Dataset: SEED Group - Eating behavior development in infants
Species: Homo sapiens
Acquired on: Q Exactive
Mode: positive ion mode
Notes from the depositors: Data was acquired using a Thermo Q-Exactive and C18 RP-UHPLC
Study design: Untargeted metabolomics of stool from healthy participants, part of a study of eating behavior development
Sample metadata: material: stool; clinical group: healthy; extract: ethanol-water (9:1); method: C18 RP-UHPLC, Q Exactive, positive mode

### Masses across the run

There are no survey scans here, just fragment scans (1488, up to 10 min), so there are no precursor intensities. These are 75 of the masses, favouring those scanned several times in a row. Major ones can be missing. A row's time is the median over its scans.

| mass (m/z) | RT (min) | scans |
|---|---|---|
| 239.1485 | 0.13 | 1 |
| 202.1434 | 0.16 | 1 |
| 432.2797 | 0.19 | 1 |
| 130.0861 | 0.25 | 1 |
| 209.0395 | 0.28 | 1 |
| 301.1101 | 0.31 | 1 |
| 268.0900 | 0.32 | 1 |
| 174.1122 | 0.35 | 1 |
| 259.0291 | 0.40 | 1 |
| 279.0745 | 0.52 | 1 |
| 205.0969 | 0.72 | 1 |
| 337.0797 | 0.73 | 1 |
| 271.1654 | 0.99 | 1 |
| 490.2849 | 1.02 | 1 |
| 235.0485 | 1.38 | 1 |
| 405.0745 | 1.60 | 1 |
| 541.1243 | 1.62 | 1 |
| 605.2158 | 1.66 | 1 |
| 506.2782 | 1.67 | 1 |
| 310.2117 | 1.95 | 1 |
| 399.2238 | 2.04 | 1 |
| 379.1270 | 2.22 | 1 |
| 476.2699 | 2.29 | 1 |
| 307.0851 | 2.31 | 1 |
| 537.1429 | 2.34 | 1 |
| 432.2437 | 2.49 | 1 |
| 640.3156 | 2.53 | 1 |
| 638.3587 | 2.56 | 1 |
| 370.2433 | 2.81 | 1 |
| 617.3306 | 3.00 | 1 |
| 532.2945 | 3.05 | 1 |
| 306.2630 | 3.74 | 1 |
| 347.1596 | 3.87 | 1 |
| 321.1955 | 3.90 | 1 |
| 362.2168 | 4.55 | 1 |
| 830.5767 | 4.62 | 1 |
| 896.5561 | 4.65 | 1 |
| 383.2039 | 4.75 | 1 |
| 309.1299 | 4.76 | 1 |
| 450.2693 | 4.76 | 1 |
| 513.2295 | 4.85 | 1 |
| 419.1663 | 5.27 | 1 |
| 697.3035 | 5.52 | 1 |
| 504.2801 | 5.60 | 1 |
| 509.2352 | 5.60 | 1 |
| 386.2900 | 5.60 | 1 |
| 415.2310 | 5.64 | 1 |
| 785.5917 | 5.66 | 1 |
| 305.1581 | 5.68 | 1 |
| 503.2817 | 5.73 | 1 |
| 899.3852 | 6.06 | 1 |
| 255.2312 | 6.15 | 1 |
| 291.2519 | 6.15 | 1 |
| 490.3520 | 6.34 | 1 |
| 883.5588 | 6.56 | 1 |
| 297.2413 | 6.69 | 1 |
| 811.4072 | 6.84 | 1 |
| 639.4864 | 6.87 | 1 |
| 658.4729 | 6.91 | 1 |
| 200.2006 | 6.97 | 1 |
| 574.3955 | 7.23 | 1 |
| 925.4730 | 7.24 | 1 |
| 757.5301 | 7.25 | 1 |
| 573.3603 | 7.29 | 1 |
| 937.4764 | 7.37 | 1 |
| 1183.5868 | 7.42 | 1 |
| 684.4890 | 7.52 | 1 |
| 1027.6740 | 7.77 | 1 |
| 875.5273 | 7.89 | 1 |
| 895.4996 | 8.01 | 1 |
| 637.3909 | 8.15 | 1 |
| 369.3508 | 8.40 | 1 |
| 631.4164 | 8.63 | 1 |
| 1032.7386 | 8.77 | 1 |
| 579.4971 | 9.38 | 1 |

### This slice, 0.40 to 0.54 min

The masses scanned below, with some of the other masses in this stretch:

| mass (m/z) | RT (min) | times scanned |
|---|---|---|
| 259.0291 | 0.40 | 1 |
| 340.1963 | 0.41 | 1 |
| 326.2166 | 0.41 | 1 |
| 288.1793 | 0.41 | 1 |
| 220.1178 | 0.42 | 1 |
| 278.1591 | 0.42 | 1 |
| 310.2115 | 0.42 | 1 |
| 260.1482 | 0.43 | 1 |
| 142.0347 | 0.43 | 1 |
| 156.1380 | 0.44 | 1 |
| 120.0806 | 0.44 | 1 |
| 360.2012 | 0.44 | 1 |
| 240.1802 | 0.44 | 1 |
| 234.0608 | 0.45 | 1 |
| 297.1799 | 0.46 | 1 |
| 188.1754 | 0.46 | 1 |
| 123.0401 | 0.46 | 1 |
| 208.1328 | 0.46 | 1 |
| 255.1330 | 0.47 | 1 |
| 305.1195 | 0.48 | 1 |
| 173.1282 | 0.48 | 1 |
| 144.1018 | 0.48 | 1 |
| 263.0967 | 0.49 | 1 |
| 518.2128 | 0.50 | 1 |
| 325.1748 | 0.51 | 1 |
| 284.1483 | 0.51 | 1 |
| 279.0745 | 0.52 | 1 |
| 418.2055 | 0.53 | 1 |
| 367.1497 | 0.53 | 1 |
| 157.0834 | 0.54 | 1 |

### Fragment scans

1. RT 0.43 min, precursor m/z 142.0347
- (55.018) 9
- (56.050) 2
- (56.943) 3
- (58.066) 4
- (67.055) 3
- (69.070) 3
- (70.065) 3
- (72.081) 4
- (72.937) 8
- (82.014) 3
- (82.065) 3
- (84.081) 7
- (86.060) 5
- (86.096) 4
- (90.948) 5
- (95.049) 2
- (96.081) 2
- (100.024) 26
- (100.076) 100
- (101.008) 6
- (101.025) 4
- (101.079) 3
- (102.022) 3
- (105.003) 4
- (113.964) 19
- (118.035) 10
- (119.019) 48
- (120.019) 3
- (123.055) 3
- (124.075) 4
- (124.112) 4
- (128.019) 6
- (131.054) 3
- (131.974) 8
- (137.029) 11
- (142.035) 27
Losses from the precursor: C2H2O to 100.024.

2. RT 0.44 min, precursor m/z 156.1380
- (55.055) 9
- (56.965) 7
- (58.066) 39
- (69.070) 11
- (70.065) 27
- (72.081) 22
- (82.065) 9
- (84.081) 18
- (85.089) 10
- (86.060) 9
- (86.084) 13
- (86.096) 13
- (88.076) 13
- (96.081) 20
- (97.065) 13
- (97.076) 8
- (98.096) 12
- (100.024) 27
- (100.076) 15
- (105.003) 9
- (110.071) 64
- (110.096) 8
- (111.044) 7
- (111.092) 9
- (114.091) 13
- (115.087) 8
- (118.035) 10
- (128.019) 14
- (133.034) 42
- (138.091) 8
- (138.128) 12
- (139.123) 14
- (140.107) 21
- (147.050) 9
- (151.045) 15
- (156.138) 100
C9H18NO+; most likely C9H17NO as [M+H]+. No structure assigned. Confidence 0.75.
Annotated peaks:
  55.055: C4H7+
  58.066: C3H8N+
  69.070: C5H9+
  70.065: C4H8N+
  72.081: C4H10N+
  82.065: C5H8N+
  84.081: C5H10N+
  86.060: C4H8NO+
  86.096: C5H12N+
  88.076: C4H10NO+
  96.081: C6H10N+
  97.065: C6H9O+
  98.096: C6H12N+
  100.076: C5H10NO+
  110.096: C7H12N+
  114.091: C6H12NO+
  138.128: C9H16N+
  140.107: C8H14NO+
  156.138: C9H18NO+ precursor

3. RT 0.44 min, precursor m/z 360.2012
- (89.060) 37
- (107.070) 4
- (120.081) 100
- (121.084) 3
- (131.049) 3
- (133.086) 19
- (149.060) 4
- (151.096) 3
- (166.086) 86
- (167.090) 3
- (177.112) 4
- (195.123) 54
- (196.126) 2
Candidate ion formulas, none certain: C17H30NO7+ 0.89. Assuming C17H30NO7+: assigned ions: 195.123 C8H19O5+, 177.112 C8H17O4+, 166.086 C9H12NO2+, 89.060 C4H9O2+.

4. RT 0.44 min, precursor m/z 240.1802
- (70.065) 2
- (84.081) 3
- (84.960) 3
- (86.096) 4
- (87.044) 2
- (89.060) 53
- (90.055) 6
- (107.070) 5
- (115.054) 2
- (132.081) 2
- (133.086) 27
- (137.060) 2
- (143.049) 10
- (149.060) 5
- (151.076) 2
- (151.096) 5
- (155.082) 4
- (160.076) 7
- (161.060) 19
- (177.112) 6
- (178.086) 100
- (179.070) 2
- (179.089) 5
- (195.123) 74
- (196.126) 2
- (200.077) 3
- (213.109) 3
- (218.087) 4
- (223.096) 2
Composition C10H26NO5+; not identified further. This scan alone may not settle the call.

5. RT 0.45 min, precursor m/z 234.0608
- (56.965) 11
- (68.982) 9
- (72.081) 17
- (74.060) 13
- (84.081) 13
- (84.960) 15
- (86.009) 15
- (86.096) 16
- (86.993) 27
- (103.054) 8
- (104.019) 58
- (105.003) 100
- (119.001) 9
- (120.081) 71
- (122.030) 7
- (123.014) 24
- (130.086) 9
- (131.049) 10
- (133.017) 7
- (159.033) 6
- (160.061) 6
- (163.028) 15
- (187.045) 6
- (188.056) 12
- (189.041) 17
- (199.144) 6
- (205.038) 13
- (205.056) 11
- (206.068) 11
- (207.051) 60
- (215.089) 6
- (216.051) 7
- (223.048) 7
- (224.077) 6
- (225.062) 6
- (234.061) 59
Losses from the precursor: CH2O2 to 188.056. By mass alone: 130.086 C6H12NO2+, 74.060 C3H8NO+, 72.081 C4H10N+.

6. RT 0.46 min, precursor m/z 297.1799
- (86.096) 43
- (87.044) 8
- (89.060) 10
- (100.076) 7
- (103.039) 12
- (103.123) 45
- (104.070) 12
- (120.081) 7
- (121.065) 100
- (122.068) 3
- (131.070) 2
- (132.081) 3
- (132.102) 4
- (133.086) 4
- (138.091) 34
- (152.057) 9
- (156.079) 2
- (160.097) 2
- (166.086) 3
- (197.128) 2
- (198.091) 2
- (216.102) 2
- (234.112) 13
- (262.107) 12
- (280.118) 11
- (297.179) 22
Best ion formula, uncertain: C15H25N2O4+. Confidence 0.61. Likely class: Carboxylic acids and derivatives.
Annotated peaks:
  86.096: C5H12N+
  87.044: C4H7O2+
  100.076: C5H10NO+
  103.039: C4H7O3+
  103.123: C5H15N2+
  104.070: C4H10NO2+
  120.081: C8H10N+
  121.065: C8H9O+
  138.091: C8H12NO+
  234.112: C13H16NO3+
  297.179: C15H25N2O4+ precursor

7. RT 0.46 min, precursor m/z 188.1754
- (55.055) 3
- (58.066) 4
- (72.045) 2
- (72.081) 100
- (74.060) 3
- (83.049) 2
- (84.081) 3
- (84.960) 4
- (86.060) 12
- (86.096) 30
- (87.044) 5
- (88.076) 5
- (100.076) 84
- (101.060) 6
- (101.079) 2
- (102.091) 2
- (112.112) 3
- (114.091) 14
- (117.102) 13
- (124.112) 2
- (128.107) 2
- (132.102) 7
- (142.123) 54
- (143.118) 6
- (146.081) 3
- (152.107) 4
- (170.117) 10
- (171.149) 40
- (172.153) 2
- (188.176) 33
C9H22N3O+; most likely C9H21N3O as [M+H]+. No structure assigned. Confidence 0.97. Likely class: Carboximidic acids and derivatives.
Structure candidates for C9H21N3O [M+H]+, most likely first:
  N1-Acetylspermidine, CC(=O)NCCCNCCCCN (0.28)
  not listed (0.72)
Annotated peaks:
  72.081: C4H10N+
  86.060: C4H8NO+
  86.096: C5H12N+
  88.076: C4H10NO+
  100.076: C5H10NO+
  114.091: C6H12NO+
  117.102: C5H13N2O+
  142.123: C8H16NO+
  143.118: C7H15N2O+
  171.149: C9H19N2O+
  188.176: C9H22N3O+ precursor

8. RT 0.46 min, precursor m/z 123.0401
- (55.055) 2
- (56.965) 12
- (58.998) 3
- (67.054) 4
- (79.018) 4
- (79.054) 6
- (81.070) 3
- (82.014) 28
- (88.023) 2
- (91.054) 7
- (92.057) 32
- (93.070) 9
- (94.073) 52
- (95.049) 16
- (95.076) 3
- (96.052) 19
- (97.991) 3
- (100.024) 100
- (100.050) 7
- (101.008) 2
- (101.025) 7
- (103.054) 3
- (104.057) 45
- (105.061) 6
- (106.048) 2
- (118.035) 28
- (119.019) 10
Probably not a sample metabolite as such: magnesium adduct ion, MgC4H7N2O+. This scan alone may not settle the call. Confidence 0.90.

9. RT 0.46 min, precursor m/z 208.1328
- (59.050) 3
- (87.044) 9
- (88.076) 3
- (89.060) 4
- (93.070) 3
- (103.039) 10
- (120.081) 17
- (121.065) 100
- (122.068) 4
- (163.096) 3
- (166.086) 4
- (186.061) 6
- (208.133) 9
Composition C12H18NO2+; not identified further. Confidence 1.00.
Annotated peaks:
  87.044: C4H7O2+
  120.081: C8H10N+
  121.065: C8H9O+
  208.133: C12H18NO2+ precursor

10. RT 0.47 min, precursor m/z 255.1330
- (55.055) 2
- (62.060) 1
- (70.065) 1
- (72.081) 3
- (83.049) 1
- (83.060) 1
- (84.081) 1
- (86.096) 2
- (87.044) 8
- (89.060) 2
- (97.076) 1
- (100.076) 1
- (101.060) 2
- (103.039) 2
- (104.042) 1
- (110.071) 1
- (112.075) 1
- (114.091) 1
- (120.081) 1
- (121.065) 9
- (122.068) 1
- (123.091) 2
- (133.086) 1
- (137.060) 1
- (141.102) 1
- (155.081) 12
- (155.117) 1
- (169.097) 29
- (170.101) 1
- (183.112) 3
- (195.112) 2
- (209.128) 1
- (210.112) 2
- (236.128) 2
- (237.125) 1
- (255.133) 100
Best ion formula, uncertain: C12H19N2O4+. This scan alone may not settle the call. Confidence 0.68.
Structure candidates for C12H18N2O4 [M+H]+, most likely first:
  Pyridosine, Cc1cc(=O)c(O)cn1CCCCC(N)C(=O)O (0.12)
  Furosine, NC(CCCCNCC(=O)c1ccco1)C(=O)O (0.03)
  Cc1c(O)c(=O)ccn1CCCCC(N)C(=O)O (0.03)
  not listed (0.82)
Annotated peaks:
  55.055: C4H7+
  72.081: C4H10N+
  86.096: C5H12N+
  87.044: C4H7O2+
  89.060: C4H9O2+
  97.076: C5H9N2+
  101.060: C5H9O2+
  103.039: C4H7O3+
  121.065: C8H9O+
  123.091: C7H11N2+
  155.081: C7H11N2O2+
  169.097: C8H13N2O2+
  183.112: C9H15N2O2+
  195.112: C10H15N2O2+
  210.112: C11H16NO3+
  255.133: C12H19N2O4+ precursor

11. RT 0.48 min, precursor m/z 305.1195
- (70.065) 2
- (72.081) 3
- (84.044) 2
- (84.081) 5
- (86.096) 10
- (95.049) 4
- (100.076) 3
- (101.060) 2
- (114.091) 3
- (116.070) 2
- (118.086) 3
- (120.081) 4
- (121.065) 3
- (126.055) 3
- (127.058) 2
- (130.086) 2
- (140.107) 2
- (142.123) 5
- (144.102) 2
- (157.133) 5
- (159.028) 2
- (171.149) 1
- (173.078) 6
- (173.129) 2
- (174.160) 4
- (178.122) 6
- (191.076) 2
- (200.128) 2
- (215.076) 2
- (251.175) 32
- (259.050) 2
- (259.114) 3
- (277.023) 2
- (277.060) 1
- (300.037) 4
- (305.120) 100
Losses from the precursor: CH2O2 to 259.114, C5H8O4 to 173.078. By mass alone: 121.065 C8H9O+, 101.060 C5H9O2+, 100.076 C5H10NO+, 95.049 C6H7O+, 86.096 C5H12N+, 84.081 C5H10N+, 84.044 C4H6NO+, 72.081 C4H10N+, 70.065 C4H8N+. Commonly read as 86.096 (leucine or isoleucine immonium), 84.081 (lysine or pipecolate immonium), though other structures fit.

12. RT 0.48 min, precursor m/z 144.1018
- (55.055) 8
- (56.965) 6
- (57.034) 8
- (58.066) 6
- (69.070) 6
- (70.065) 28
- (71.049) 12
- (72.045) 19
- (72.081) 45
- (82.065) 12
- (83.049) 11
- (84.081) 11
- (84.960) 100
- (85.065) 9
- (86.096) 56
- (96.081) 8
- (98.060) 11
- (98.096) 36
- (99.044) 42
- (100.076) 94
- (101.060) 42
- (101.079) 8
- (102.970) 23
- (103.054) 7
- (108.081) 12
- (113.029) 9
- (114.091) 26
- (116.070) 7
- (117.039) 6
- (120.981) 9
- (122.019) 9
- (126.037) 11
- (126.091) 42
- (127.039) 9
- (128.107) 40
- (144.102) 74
Composition C7H14NO2+; not identified further. Confidence 0.97.
Annotated peaks:
  55.055: C4H7+
  57.034: C3H5O+
  58.066: C3H8N+
  69.070: C5H9+
  70.065: C4H8N+
  71.049: C4H7O+
  72.045: C3H6NO+
  72.081: C4H10N+
  82.065: C5H8N+
  83.049: C5H7O+
  84.081: C5H10N+
  85.065: C5H9O+
  86.096: C5H12N+
  96.081: C6H10N+
  98.060: C5H8NO+
  98.096: C6H12N+
  99.044: C5H7O2+
  100.076: C5H10NO+
  101.060: C5H9O2+
  108.081: C7H10N+
  114.091: C6H12NO+
  116.070: C5H10NO2+
  126.091: C7H12NO+
  144.102: C7H14NO2+ precursor

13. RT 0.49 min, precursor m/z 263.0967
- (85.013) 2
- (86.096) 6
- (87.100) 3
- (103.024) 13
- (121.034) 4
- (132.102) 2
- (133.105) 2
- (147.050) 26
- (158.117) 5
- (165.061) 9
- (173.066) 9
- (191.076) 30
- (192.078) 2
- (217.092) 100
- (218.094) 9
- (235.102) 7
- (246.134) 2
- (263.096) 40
Losses from the precursor: CH2O2 to 217.092.

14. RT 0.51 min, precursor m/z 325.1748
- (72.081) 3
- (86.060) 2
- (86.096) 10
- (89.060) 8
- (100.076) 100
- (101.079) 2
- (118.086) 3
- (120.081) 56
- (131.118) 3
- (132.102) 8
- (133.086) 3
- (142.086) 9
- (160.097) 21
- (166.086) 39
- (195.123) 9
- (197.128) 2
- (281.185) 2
C16H25N2O5+; most likely C16H24N2O5 as [M+H]+. No structure assigned. This scan alone may not settle the call. Confidence 0.71.
Annotated peaks:
  86.096: C5H12N+
  89.060: C4H9O2+
  100.076: C5H10NO+
  120.081: C8H10N+
  132.102: C6H14NO2+
  142.086: C7H12NO2+
  160.097: C7H14NO3+
  166.086: C9H12NO2+
  195.123: C8H19O5+

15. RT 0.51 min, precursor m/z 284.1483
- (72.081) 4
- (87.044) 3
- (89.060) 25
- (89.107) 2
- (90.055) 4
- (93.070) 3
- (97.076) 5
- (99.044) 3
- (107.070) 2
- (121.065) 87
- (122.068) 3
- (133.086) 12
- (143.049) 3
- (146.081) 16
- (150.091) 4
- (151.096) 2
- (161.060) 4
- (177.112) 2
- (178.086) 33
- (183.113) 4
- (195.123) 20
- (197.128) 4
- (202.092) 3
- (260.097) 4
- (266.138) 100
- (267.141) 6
C14H22NO5+; most likely C14H21NO5 as [M+H]+. No structure assigned. Confidence 0.85.
Annotated peaks:
  89.060: C4H9O2+
  121.065: C8H9O+
  146.081: C6H12NO3+
  150.091: C9H12NO+
  178.086: C10H12NO2+
  195.123: C8H19O5+
  266.138: C14H20NO4+

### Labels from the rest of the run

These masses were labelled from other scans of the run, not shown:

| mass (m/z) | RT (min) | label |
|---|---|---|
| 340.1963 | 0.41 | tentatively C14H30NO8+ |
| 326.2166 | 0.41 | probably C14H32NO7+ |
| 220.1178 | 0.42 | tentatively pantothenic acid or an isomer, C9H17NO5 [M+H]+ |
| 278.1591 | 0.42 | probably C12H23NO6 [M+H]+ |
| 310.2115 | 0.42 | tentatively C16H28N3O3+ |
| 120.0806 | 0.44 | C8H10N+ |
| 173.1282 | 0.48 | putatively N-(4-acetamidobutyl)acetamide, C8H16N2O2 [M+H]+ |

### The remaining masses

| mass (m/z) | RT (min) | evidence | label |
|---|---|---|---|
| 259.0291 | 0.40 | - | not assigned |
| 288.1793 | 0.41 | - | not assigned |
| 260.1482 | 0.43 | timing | probably [M+H-H2O]+ of the molecule that gives 278.1591 (C12H23NO6) |
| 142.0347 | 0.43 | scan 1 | not assigned |
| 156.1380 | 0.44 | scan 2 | probably C9H17NO [M+H]+ |
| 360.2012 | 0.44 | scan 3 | not assigned |
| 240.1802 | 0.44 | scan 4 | probably C10H26NO5+ |
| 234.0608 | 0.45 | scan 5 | not assigned |
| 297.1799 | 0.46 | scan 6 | tentatively C15H25N2O4+ |
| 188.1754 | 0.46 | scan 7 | probably C9H21N3O [M+H]+ |
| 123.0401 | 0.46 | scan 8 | probably a magnesium adduct ion |
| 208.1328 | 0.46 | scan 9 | C12H18NO2+ |
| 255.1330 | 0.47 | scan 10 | tentatively C12H19N2O4+ |
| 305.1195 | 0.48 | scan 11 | not assigned |
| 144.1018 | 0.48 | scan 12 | C7H14NO2+ |
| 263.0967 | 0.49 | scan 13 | not assigned |
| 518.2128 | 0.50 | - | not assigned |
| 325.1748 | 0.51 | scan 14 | probably C16H24N2O5 [M+H]+ |
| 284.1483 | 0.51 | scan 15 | probably C14H21NO5 [M+H]+ |
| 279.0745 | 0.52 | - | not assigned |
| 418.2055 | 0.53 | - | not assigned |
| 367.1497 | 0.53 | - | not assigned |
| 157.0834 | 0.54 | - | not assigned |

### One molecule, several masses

- At 0.42 min, 2 masses probably come from one molecule, C12H23NO6: 278.1591 [M+H]+ and 260.1482 [M+H-H2O]+.